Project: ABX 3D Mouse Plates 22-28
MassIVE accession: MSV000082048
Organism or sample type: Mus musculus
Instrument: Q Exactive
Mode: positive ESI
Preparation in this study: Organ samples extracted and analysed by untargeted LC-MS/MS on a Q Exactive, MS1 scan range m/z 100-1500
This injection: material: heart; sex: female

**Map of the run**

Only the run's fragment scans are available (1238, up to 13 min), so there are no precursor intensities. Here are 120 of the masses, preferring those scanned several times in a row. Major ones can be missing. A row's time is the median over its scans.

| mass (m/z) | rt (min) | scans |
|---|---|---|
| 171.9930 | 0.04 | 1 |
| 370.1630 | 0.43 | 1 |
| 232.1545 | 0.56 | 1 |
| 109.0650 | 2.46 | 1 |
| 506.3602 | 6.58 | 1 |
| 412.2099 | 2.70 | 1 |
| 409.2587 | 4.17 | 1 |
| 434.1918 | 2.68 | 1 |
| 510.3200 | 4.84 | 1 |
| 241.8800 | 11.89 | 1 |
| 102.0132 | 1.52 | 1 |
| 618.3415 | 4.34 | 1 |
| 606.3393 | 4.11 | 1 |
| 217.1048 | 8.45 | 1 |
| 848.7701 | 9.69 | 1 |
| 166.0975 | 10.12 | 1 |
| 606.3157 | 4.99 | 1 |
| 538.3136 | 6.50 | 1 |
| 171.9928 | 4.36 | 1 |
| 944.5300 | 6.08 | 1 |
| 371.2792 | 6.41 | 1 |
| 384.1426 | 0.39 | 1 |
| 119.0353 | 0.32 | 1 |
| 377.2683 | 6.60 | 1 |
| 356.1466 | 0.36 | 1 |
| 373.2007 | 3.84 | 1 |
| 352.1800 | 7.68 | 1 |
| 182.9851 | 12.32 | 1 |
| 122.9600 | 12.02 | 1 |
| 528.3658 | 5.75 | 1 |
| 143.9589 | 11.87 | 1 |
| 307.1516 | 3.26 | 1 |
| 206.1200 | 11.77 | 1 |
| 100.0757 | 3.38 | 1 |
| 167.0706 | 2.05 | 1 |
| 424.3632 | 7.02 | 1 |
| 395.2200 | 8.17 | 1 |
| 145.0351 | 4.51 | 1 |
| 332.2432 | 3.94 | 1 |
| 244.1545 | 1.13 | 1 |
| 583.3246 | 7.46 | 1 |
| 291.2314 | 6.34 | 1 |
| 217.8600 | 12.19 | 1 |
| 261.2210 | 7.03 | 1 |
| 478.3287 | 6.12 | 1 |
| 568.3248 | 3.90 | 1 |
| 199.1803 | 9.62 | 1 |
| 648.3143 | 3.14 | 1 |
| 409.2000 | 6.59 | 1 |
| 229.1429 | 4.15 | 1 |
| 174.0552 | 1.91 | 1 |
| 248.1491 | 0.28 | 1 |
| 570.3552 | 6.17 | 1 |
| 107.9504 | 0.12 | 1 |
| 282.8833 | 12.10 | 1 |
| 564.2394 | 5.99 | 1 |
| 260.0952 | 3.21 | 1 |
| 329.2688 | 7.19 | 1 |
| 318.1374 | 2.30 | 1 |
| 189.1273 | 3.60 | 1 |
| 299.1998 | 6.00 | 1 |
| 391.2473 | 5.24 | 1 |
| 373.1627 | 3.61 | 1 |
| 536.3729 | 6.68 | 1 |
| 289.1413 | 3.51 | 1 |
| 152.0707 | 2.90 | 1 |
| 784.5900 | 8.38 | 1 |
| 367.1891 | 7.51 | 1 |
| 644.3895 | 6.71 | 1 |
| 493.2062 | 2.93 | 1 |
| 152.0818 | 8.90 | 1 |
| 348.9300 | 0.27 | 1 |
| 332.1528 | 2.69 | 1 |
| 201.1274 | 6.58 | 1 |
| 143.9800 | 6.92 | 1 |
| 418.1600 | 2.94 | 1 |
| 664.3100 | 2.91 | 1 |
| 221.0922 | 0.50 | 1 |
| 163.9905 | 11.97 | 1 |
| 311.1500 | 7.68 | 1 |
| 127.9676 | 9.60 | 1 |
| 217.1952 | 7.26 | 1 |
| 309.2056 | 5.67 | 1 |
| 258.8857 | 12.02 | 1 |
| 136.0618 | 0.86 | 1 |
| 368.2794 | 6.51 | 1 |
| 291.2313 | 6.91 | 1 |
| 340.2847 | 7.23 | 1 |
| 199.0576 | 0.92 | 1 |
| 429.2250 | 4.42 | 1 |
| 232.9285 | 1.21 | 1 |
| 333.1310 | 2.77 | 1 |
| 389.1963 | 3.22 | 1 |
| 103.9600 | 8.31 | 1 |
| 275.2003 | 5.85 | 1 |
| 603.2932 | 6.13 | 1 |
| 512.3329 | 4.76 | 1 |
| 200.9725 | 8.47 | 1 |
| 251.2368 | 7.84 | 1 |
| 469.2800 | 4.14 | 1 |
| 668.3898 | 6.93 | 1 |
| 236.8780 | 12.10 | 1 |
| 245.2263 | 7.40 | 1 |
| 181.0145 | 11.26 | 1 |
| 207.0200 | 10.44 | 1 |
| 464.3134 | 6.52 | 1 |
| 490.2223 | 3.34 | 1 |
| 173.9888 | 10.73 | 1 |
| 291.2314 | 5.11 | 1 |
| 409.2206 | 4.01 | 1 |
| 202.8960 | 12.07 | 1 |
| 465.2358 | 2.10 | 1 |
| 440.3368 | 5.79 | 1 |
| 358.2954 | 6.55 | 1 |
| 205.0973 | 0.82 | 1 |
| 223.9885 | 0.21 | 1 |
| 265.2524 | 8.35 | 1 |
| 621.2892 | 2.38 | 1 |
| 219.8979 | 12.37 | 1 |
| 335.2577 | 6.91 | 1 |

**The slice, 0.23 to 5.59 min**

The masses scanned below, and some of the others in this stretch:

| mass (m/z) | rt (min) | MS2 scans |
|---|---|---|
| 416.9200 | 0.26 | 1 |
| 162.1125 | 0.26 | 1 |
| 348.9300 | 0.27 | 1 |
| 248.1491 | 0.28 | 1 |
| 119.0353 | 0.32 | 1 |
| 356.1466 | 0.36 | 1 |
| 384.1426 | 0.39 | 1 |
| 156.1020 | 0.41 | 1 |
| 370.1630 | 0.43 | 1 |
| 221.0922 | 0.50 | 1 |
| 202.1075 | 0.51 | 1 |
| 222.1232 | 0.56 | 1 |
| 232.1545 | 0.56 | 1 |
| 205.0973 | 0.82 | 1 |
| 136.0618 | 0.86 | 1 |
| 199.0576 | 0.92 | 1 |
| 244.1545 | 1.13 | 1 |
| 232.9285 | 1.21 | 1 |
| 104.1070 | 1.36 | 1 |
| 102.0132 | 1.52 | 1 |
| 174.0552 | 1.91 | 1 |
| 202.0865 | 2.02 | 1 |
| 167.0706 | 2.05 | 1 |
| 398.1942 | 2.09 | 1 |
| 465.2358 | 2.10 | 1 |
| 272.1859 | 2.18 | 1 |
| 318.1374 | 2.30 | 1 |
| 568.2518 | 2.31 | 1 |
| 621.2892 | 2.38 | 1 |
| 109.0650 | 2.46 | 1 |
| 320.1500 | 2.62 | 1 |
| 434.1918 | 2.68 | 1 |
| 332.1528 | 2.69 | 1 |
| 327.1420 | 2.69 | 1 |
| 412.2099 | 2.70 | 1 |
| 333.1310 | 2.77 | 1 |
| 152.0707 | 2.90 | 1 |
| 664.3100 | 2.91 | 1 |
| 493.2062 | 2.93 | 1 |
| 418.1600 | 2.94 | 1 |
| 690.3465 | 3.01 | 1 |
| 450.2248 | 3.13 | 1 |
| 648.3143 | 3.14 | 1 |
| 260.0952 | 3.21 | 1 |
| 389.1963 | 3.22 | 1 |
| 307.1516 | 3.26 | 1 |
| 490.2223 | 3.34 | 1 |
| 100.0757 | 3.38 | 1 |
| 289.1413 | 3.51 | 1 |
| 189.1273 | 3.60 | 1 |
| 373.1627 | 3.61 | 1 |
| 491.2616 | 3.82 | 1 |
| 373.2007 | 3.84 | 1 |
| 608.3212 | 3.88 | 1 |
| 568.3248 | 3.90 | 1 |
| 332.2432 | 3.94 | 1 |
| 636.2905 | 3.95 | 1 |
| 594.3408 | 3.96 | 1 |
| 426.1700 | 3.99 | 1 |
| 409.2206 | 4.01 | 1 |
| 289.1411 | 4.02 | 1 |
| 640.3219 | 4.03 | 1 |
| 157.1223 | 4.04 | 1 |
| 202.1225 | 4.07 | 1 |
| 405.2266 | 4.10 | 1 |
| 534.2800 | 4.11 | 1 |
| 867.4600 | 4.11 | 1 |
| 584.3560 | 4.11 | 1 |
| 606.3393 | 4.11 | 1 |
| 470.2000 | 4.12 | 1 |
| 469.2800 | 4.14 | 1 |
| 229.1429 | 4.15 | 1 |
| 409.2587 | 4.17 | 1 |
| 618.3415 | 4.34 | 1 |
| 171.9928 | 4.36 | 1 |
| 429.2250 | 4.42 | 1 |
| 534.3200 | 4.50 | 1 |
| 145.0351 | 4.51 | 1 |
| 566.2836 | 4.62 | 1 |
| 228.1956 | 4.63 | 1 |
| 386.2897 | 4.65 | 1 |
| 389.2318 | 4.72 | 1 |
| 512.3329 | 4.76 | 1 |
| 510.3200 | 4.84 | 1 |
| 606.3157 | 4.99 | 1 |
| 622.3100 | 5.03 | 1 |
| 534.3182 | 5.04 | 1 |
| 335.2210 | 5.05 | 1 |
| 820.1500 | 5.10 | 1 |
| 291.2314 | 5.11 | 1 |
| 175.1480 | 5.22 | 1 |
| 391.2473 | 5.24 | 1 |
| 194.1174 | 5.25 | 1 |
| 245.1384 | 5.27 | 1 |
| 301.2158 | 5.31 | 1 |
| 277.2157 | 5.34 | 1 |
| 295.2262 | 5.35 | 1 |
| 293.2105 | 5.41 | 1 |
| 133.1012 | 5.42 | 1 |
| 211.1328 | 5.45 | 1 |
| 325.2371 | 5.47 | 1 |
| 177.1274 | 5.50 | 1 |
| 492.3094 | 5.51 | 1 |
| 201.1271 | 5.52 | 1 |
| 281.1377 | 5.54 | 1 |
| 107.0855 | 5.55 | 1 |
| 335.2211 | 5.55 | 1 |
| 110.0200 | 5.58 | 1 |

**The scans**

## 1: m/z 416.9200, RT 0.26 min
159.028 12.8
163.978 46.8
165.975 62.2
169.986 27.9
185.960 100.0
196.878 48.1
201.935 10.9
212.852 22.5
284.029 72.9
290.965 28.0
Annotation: Reads as inorganic or metal-containing ion. Estimated probability 0.65.

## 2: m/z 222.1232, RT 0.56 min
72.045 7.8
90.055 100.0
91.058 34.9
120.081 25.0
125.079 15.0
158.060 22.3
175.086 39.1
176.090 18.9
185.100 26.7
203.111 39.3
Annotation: C11H16N3O2+; most likely C11H15N3O2 as [M+H]+. No structure assigned. Estimated probability 0.71.
Peak formulas, by exact mass:
- 175.086 C10H11N2O+ (CH5NO lost)
- 158.060 C10H8NO+
- 120.081 C8H10N+
- 90.055 C3H8NO2+
- 72.045 C3H6NO+

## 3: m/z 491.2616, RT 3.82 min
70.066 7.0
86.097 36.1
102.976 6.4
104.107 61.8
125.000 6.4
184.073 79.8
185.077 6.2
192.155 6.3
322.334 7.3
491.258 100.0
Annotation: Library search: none. No confident formula. By mass alone: 104.107 C5H14NO+, 86.097 C5H12N+, 70.066 C4H8N+. Often a marker: 104.107 (choline); isomers are possible.

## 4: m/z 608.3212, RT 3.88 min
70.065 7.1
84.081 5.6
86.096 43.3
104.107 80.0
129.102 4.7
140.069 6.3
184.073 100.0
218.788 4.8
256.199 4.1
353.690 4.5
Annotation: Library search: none. No confident formula. By mass alone: 104.107 C5H14NO+, 86.096 C5H12N+, 84.081 C5H10N+, 70.065 C4H8N+. Often a marker: 104.107 (choline); isomers are possible.

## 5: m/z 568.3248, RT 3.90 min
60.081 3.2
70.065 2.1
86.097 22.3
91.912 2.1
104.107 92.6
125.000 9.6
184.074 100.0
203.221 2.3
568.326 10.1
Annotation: A weak lead: PC 18:1;O2, C26H50NO10P, [M+H]+. Estimated probability 0.84.
Peak formulas, by exact mass:
- 568.326 C26H51NO10P+ precursor
- 184.074 C5H15NO4P+
- 125.000 C2H6O4P+
- 104.107 C5H14NO+
- 86.097 C5H12N+

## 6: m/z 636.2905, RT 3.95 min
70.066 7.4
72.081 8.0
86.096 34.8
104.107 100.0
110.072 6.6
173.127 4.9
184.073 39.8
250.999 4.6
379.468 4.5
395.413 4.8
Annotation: Best ion formula, uncertain: C30H48NNaO10P+. This ion alone may not settle the call. Estimated probability 0.88.
Peak formulas, by exact mass:
- 104.107 C5H14NO+
- 86.096 C5H12N+
- 72.081 C4H10N+
- 70.066 C4H8N+

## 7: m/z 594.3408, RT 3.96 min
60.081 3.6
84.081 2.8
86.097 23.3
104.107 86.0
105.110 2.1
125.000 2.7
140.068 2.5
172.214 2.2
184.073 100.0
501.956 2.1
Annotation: Best ion formula, uncertain: C28H53NO10P+. A better scan would help confirm this. Estimated probability 0.72.
Peak formulas, by exact mass:
- 184.073 C5H15NO4P+
- 104.107 C5H14NO+
- 86.097 C5H12N+

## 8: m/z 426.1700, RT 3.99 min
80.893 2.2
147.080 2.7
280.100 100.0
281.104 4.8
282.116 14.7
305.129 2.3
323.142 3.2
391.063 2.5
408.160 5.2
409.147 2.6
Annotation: Best ion formula, uncertain: C19H28N3O6S+. Estimated probability 0.58.
Peak formulas, by exact mass:
- 408.160 C19H26N3O5S+ (H2O lost)
- 282.116 C14H20NO3S+
- 280.100 C14H18NO3S+
Candidates for C19H27N3O6S [M+H]+, with the chance of each:
- NC(CCC(=O)NC(CSCCCc1ccccc1)C(=O)NCC(=O)O)C(=O)O: 18%
- other: 82%

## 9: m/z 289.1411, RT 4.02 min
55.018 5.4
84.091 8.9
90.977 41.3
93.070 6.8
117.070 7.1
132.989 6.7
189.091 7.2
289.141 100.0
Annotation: Best ion formula, uncertain: C15H22NaO4+. A better scan would help confirm this.

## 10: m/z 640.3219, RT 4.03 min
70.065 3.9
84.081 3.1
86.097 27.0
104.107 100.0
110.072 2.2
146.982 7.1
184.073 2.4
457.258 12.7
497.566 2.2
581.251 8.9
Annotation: A weak lead: PC 22:4;O2, C30H52NO10P, [M+Na]+. A better scan would help confirm this. Estimated probability 0.69.
Peak formulas, by exact mass:
- 581.251 C27H43NaO10P+ (C3H9N lost)
- 146.982 C2H5NaO4P+
- 104.107 C5H14NO+
- 86.097 C5H12N+

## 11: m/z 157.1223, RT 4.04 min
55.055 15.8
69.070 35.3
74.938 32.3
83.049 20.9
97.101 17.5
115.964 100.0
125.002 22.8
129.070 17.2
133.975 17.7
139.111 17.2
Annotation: The ion is C9H17O2+. A better scan would help confirm this. Some main peaks are unassigned, so the spectrum may be mixed.

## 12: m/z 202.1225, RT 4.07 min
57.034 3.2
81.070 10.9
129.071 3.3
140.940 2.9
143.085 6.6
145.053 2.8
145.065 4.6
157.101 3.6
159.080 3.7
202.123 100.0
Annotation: Best ion formula, uncertain: C13H16NO+. Estimated probability 0.89.
Peak formulas, by exact mass:
- 202.123 C13H16NO+ precursor
- 159.080 C11H11O+ (C2H5N lost)
- 157.101 C12H13+ (CH3NO lost)
- 145.065 C10H9O+ (C3H7N lost)
- 145.053 C9H7NO+•
- 143.085 C11H11+ (C2H5NO lost)
- 129.071 C10H9+ (C3H7NO lost)
- 81.070 C6H9+
- 57.034 C3H5O+
Candidates for C13H15NO [M+H]+, with the chance of each:
- 2,3,4,4a,5,10b-hexahydro-1H-phenanthridin-6-one, O=C1NC2CCCCC2c2ccccc21: 10%
- other: 90%

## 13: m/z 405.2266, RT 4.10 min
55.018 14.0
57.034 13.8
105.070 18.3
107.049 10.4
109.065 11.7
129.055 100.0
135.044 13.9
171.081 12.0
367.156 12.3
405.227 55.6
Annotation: Best ion formula, uncertain: C23H33O6+. Estimated probability 0.76.
Peak formulas, by exact mass:
- 405.227 C23H33O6+ precursor
- 171.081 C12H11O+
- 135.044 C8H7O2+
- 129.055 C6H9O3+
- 109.065 C7H9O+
- 107.049 C7H7O+
- 105.070 C8H9+
- 57.034 C3H5O+
- 55.018 C3H3O+

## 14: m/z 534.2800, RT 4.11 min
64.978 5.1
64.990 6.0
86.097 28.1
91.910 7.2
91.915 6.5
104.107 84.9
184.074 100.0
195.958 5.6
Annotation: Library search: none. No confident formula. By mass alone: 104.107 C5H14NO+, 86.097 C5H12N+. Often a marker: 104.107 (choline); isomers are possible.

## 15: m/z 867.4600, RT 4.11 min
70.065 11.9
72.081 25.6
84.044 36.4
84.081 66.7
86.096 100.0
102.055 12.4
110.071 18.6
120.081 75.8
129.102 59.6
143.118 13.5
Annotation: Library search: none. No confident formula. By mass alone: 143.118 C7H15N2O+, 129.102 C6H13N2O+, 120.081 C8H10N+, 110.071 C5H8N3+, 102.055 C4H8NO2+, 86.096 C5H12N+, 84.081 C5H10N+, 84.044 C4H6NO+, 72.081 C4H10N+, 70.065 C4H8N+. Often a marker: 120.081 (phenylalanine immonium), 110.071 (histidine immonium), 86.096 (leucine or isoleucine immonium); isomers are possible.

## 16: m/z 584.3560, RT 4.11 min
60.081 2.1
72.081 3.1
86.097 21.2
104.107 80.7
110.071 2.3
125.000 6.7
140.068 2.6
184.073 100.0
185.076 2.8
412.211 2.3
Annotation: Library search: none. No confident formula. By mass alone: 104.107 C5H14NO+, 86.097 C5H12N+. Often a marker: 104.107 (choline); isomers are possible.

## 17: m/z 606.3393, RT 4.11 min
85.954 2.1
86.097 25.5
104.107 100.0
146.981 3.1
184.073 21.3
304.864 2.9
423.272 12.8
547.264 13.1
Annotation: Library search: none. Candidate ion formulas, none certain: C32H52N3O4S2+, score 0.24. By mass alone: 104.107 C5H14NO+, 86.097 C5H12N+. Often a marker: 104.107 (choline); isomers are possible.

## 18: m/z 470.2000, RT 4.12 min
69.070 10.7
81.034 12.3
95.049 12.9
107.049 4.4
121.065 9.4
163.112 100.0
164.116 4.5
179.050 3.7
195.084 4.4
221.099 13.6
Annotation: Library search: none. No confident formula. By mass alone: 163.112 C11H15O+, 121.065 C8H9O+, 95.049 C6H7O+, 81.034 C5H5O+, 69.070 C5H9+.

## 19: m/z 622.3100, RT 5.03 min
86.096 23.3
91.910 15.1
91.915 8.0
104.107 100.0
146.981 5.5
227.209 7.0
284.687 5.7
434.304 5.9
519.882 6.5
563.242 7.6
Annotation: A weak lead: PC 22:5;O, C30H50NO9P, [M+Na]+. This ion alone may not settle the call. Estimated probability 0.64.
Peak formulas, by exact mass:
- 146.981 C2H5NaO4P+
- 104.107 C5H14NO+
- 86.096 C5H12N+

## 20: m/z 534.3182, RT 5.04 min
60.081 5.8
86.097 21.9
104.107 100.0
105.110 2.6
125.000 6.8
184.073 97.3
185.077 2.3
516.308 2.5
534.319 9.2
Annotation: Probably PC 18:2, C26H48NO8P, as [M+H]+. Estimated probability 0.88.
Peak formulas, by exact mass:
- 534.319 C26H49NO8P+ precursor
- 184.073 C5H15NO4P+
- 125.000 C2H6O4P+
- 104.107 C5H14NO+
- 86.097 C5H12N+
- 60.081 C3H10N+

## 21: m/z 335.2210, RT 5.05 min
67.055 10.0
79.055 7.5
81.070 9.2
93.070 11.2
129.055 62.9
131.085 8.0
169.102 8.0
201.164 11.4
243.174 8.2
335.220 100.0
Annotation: Best ion formula, uncertain: C20H31O4+. Estimated probability 0.84.
Peak formulas, by exact mass:
- 335.220 C20H31O4+ precursor
- 243.174 C17H23O+ (C3H8O3 lost)
- 201.164 C15H21+
- 169.102 C13H13+
- 131.085 C10H11+
- 129.055 C6H9O3+
- 93.070 C7H9+
- 81.070 C6H9+
- 79.055 C6H7+
- 67.055 C5H7+

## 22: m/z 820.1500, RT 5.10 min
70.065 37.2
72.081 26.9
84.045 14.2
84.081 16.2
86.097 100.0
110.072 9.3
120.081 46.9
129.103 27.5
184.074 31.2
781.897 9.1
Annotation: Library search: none. No confident formula. By mass alone: 129.103 C6H13N2O+, 120.081 C8H10N+, 110.072 C5H8N3+, 86.097 C5H12N+, 84.081 C5H10N+, 84.045 C4H6NO+, 72.081 C4H10N+, 70.065 C4H8N+. Often a marker: 120.081 (phenylalanine immonium), 84.081 (lysine or pipecolate immonium), 70.065 (proline immonium); isomers are possible.

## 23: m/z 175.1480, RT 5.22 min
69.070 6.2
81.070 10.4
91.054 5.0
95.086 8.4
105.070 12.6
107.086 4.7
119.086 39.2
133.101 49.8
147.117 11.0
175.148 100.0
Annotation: The ion is C13H19+. Estimated probability 1.00.
Peak formulas, by exact mass:
- 175.148 C13H19+ precursor
- 147.117 C11H15+ (C2H4 lost)
- 133.101 C10H13+ (C3H6 lost)
- 119.086 C9H11+ (C4H8 lost)
- 107.086 C8H11+ (C5H8 lost)
- 105.070 C8H9+ (C5H10 lost)
- 95.086 C7H11+ (C6H8 lost)
- 91.054 C7H7+ (C6H12 lost)
- 81.070 C6H9+ (C7H10 lost)
- 69.070 C5H9+
Candidates for C13H20O [M+H-H2O]+, with the chance of each:
- 2,5,5-trimethyl-1,3,6,7-tetrahydronaphthalen-2-ol, CC1(O)CC=C2C(=CCCC2(C)C)C1: 12%
- CC1=CC2=CC(O)CC(C)(C)C2CC1 (in silico): 3%
- other: 85%

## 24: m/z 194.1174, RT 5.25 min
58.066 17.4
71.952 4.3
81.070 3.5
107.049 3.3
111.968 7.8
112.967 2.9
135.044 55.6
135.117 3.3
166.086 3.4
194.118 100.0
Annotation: The ion is C11H16NO2+. Estimated probability 1.00.
Peak formulas, by exact mass:
- 194.118 C11H16NO2+ precursor
- 166.086 C9H12NO2+ (C2H4 lost)
- 135.117 C10H15+ (CHNO2 lost)
- 135.044 C8H7O2+ (C3H9N lost)
- 107.049 C7H7O+ (C4H9NO lost)
- 81.070 C6H9+
- 58.066 C3H8N+

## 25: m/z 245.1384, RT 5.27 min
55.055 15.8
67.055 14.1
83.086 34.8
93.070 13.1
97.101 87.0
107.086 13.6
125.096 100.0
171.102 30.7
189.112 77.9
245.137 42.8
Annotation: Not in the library, but it fragments like Diethyl 2-methyl-3-oxosuccinate (CCOC(=O)C(=O)C(C)C(=O)OCC) offset by +42.0470 = +C3H6. That gives C12H20O5 ([M+H]+). The scaffold is a hypothesis.
Peak formulas, by exact mass:
- 245.137 C12H21O5+ precursor
- 189.112 C9H17O4+ (C3H4O lost)
- 171.102 C9H15O3+ (C3H6O2 lost)
- 125.096 C8H13O+
- 107.086 C8H11+
- 97.101 C7H13+
- 93.070 C7H9+
- 83.086 C6H11+
- 67.055 C5H7+
- 55.055 C4H7+

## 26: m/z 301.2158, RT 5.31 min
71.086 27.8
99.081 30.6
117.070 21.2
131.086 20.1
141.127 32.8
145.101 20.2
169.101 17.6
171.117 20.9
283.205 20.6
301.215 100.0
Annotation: The ion is C20H29O2+. Estimated probability 0.99.
Peak formulas, by exact mass:
- 301.215 C20H29O2+ precursor
- 283.205 C20H27O+ (H2O lost)
- 171.117 C13H15+
- 169.101 C13H13+
- 145.101 C11H13+
- 141.127 C9H17O+
- 131.086 C10H11+
- 117.070 C9H9+
- 99.081 C6H11O+
- 71.086 C5H11+

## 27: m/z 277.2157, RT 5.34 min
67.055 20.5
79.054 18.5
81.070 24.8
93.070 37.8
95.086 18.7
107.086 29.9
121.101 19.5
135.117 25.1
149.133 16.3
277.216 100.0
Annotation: The ion is C18H29O2+. Estimated probability 1.00.
Peak formulas, by exact mass:
- 277.216 C18H29O2+ precursor
- 149.133 C11H17+
- 135.117 C10H15+
- 121.101 C9H13+
- 107.086 C8H11+
- 95.086 C7H11+
- 93.070 C7H9+
- 81.070 C6H9+
- 79.054 C6H7+
- 67.055 C5H7+

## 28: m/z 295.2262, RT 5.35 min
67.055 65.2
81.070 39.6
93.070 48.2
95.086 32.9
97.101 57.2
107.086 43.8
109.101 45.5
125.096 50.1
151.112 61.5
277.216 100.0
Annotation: C18H31O3+; most likely C18H30O3 as [M+H]+. No structure assigned. Estimated probability 0.84. Class: Fatty Acyls.
Peak formulas, by exact mass:
- 277.216 C18H29O2+ (H2O lost)
- 151.112 C10H15O+
- 125.096 C8H13O+
- 109.101 C8H13+
- 107.086 C8H11+
- 97.101 C7H13+
- 95.086 C7H11+
- 93.070 C7H9+
- 81.070 C6H9+
- 67.055 C5H7+

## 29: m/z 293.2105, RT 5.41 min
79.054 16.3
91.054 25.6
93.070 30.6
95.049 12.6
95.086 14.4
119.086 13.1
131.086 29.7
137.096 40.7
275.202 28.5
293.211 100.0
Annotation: The ion is C18H29O3+. Estimated probability 1.00.
Peak formulas, by exact mass:
- 293.211 C18H29O3+ precursor
- 137.096 C9H13O+
- 131.086 C10H11+
- 119.086 C9H11+
- 95.086 C7H11+
- 95.049 C6H7O+
- 93.070 C7H9+
- 91.054 C7H7+
- 79.054 C6H7+

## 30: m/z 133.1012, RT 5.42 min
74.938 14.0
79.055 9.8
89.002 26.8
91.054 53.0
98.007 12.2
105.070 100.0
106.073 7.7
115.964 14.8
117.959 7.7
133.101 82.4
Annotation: The ion is C10H13+. Possibly formed in the source. Estimated probability 1.00.
Peak formulas, by exact mass:
- 133.101 C10H13+ precursor
- 105.070 C8H9+ (C2H4 lost)
- 91.054 C7H7+ (C3H6 lost)
- 79.055 C6H7+ (C4H6 lost)

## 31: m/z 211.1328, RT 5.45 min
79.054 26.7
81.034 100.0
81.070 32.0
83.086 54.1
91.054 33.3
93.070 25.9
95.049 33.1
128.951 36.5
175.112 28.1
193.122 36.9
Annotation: C12H19O3+; most likely C12H18O3 as [M+H]+. No structure assigned. Estimated probability 0.92.
Peak formulas, by exact mass:
- 193.122 C12H17O2+ (H2O lost)
- 175.112 C12H15O+ (2 H2O lost)
- 95.049 C6H7O+
- 93.070 C7H9+
- 91.054 C7H7+
- 83.086 C6H11+
- 81.070 C6H9+
- 81.034 C5H5O+
- 79.054 C6H7+
Candidates for C12H18O3 [M+H]+, with the chance of each:
- 2-furan-octanoic acid, O=C(O)CCCCCCCc1ccco1: 38%
- other: 62%

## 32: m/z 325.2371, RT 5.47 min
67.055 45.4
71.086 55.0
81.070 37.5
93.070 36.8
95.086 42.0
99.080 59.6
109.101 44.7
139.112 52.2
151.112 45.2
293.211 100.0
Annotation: The ion is C19H33O4+. Estimated probability 1.00.
Peak formulas, by exact mass:
- 293.211 C18H29O3+ (CH4O lost)
- 151.112 C10H15O+
- 139.112 C9H15O+
- 109.101 C8H13+
- 99.080 C6H11O+
- 95.086 C7H11+
- 93.070 C7H9+
- 81.070 C6H9+
- 71.086 C5H11+
- 67.055 C5H7+

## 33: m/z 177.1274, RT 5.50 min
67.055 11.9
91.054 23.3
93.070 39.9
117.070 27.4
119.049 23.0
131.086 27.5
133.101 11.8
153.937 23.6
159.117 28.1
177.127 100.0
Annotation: The ion is C12H17O+. Estimated probability 1.00.
Peak formulas, by exact mass:
- 177.127 C12H17O+ precursor
- 159.117 C12H15+ (H2O lost)
- 133.101 C10H13+ (C2H4O lost)
- 131.086 C10H11+ (C2H6O lost)
- 119.049 C8H7O+ (C4H10 lost)
- 117.070 C9H9+ (C3H8O lost)
- 93.070 C7H9+ (C5H8O lost)
- 91.054 C7H7+ (C5H10O lost)
- 67.055 C5H7+

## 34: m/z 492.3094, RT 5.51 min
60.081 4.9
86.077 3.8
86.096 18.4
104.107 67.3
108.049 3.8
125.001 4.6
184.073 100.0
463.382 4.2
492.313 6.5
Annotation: Level 3: LPC 16:2 | C24H46NO7P | [M+H]+.
Peak formulas, by exact mass:
- 492.313 C24H47NO7P+ precursor
- 184.073 C5H15NO4P+
- 125.001 C2H6O4P+
- 104.107 C5H14NO+
- 86.096 C5H12N+
- 60.081 C3H10N+

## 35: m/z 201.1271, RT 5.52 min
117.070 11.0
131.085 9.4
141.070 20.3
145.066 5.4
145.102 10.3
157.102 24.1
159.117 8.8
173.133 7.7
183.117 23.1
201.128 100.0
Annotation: The ion is C14H17O+. Estimated probability 1.00.
Peak formulas, by exact mass:
- 201.128 C14H17O+ precursor
- 183.117 C14H15+ (H2O lost)
- 173.133 C13H17+ (CO lost)
- 159.117 C12H15+ (C2H2O lost)
- 157.102 C12H13+ (C2H4O lost)
- 145.102 C11H13+ (C3H4O lost)
- 145.066 C10H9O+ (C4H8 lost)
- 141.070 C11H9+ (C3H8O lost)
- 131.085 C10H11+ (C4H6O lost)
- 117.070 C9H9+ (C5H8O lost)

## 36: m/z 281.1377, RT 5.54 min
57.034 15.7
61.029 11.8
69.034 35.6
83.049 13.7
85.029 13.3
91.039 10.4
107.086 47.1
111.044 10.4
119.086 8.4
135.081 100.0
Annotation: The ion is C15H21O5+. Estimated probability 1.00.
Peak formulas, by exact mass:
- 135.081 C9H11O+
- 119.086 C9H11+
- 111.044 C6H7O2+
- 107.086 C8H11+
- 91.039 C3H7O3+
- 85.029 C4H5O2+
- 83.049 C5H7O+
- 69.034 C4H5O+
- 61.029 C2H5O2+
- 57.034 C3H5O+
Candidates for C15H22O6 [M+H-H2O]+, with the chance of each:
- Cc1ccc(C2OC(CO)C(O)C(C(O)CO)O2)cc1C: 27%
- Cc1ccc(C2OCC(O)C(C(O)C(O)CO)O2)cc1C: 9%
- Cc1ccc(C2OCC(O)C(C(O)C(O)CO)O2)c(C)c1: 7%
- other: 57%

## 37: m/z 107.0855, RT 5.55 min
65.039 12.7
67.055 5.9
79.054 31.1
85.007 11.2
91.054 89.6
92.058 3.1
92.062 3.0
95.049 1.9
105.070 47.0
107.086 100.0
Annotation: The ion is C8H11+. Estimated probability 1.00.
Peak formulas, by exact mass:
- 107.086 C8H11+ precursor
- 91.054 C7H7+ (CH4 lost)
- 79.054 C6H7+ (C2H4 lost)
- 67.055 C5H7+ (C3H4 lost)
- 65.039 C5H5+ (C3H6 lost)

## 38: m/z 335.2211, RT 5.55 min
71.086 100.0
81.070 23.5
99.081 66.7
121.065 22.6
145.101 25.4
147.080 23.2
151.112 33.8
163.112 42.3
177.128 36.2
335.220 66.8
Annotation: The ion is C20H31O4+. This ion alone may not settle the call. Estimated probability 0.97.
Peak formulas, by exact mass:
- 335.220 C20H31O4+ precursor
- 177.128 C12H17O+
- 163.112 C11H15O+
- 151.112 C10H15O+
- 147.080 C10H11O+
- 145.101 C11H13+
- 121.065 C8H9O+
- 99.081 C6H11O+
- 81.070 C6H9+
- 71.086 C5H11+

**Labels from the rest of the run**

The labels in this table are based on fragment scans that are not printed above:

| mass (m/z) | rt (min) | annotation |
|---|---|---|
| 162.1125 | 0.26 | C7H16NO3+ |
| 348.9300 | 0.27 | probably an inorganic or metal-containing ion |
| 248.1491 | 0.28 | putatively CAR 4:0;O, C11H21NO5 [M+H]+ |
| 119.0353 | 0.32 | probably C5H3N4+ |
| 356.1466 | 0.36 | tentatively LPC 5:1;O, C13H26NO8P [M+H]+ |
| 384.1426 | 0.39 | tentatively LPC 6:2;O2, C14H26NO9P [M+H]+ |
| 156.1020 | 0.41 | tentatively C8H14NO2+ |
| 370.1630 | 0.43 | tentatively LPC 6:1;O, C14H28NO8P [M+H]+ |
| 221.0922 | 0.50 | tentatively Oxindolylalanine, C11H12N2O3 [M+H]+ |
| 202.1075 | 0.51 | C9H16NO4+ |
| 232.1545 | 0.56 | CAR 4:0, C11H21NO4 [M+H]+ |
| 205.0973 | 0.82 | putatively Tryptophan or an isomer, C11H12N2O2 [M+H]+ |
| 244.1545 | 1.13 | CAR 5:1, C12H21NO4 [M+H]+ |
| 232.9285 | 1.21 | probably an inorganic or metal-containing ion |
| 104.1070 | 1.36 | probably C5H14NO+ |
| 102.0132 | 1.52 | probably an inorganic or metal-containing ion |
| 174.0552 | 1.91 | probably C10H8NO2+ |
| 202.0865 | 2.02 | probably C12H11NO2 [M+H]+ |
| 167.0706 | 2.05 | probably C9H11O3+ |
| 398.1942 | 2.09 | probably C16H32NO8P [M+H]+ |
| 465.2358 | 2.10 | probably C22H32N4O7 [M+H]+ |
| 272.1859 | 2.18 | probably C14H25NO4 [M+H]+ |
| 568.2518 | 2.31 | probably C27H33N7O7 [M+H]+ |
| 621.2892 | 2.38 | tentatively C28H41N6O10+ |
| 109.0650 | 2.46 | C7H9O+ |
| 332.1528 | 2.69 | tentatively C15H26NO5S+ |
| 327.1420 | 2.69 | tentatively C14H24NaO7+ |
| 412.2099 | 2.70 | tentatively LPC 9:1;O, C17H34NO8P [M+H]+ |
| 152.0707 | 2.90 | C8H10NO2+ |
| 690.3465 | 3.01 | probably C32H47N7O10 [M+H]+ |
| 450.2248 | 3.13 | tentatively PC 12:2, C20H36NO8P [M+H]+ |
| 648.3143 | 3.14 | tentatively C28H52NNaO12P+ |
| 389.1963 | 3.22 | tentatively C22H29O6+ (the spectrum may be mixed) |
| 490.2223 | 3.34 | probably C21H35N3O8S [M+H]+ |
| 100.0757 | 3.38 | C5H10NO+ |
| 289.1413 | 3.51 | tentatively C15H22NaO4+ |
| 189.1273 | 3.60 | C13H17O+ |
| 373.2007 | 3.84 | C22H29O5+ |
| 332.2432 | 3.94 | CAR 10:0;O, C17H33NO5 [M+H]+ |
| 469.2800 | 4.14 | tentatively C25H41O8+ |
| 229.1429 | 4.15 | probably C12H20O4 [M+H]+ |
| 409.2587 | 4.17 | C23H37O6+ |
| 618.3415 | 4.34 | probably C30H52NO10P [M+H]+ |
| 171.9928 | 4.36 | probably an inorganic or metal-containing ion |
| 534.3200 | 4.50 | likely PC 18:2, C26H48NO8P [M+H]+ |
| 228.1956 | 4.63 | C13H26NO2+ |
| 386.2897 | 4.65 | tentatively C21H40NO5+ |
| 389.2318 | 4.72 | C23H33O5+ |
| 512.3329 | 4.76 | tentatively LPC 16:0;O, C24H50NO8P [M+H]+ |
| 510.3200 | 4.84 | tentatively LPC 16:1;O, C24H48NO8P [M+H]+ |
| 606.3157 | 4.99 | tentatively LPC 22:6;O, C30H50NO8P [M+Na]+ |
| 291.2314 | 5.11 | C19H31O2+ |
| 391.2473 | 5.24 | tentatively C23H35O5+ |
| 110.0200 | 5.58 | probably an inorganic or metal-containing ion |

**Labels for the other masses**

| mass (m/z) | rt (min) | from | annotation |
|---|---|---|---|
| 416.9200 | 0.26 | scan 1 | probably an inorganic or metal-containing ion |
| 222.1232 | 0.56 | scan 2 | probably C11H15N3O2 [M+H]+ |
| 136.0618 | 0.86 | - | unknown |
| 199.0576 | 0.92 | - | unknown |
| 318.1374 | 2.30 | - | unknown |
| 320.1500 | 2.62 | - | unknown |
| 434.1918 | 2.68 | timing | probably [M+Na]+ of the molecule that gives 412.2099 (tentatively LPC 9:1;O) |
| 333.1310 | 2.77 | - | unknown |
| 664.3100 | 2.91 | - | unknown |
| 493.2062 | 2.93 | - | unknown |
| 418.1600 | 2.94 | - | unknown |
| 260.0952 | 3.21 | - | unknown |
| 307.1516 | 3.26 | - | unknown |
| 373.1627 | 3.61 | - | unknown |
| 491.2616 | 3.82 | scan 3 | unknown |
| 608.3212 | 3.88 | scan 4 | unknown |
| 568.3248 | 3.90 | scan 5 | tentatively PC 18:1;O2, C26H50NO10P [M+H]+ |
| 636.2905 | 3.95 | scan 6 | tentatively C30H48NNaO10P+ |
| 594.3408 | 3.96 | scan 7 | tentatively C28H53NO10P+ |
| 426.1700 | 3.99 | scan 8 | tentatively C19H28N3O6S+ |
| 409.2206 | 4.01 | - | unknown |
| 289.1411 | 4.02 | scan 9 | tentatively C15H22NaO4+ |
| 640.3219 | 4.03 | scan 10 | tentatively PC 22:4;O2, C30H52NO10P [M+Na]+ |
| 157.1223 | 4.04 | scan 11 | probably C9H17O2+ (the spectrum may be mixed) |
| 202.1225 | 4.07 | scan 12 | tentatively C13H16NO+ |
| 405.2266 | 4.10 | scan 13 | tentatively C23H33O6+ |
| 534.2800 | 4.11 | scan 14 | unknown |
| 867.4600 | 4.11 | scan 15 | unknown |
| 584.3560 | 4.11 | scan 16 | unknown |
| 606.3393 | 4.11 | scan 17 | unknown |
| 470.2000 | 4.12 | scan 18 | unknown |
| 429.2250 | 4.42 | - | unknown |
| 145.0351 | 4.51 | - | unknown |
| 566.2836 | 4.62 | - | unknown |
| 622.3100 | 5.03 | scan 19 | tentatively PC 22:5;O, C30H50NO9P [M+Na]+ |
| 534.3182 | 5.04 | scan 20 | likely PC 18:2, C26H48NO8P [M+H]+ |
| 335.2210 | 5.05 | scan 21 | tentatively C20H31O4+ |
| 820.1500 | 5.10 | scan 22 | unknown |
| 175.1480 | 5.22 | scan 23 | C13H19+ |
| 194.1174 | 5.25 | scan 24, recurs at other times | C11H16NO2+ (perhaps background, or a peak's tail) |
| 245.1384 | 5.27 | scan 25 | probably C12H20O5 [M+H]+ |
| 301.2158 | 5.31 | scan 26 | C20H29O2+ |
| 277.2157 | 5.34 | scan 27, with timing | probably [M+H-H2O]+ of the molecule that gives 295.2262 (C18H30O3) |
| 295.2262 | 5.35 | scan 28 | probably C18H30O3 [M+H]+ |
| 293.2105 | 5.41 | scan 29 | C18H29O3+ |
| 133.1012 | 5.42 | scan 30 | C10H13+ |
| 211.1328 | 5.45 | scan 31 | probably C12H18O3 [M+H]+ |
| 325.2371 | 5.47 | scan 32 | C19H33O4+ |
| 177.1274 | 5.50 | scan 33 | C12H17O+ |
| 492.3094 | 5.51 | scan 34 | LPC 16:2, C24H46NO7P [M+H]+ |
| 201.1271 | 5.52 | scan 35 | C14H17O+ |
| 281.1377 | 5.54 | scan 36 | C15H21O5+ |
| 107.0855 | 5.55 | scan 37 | C8H11+ |
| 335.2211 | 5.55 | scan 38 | probably C20H31O4+ |

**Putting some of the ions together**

- At 2.70 min, 2 masses probably come from one molecule, tentatively LPC 9:1;O (C17H34NO8P): 412.2099 [M+H]+ and 434.1918 [M+Na]+.
- At 5.35 min, 2 masses probably come from one molecule, C18H30O3: 295.2262 [M+H]+ and 277.2157 [M+H-H2O]+.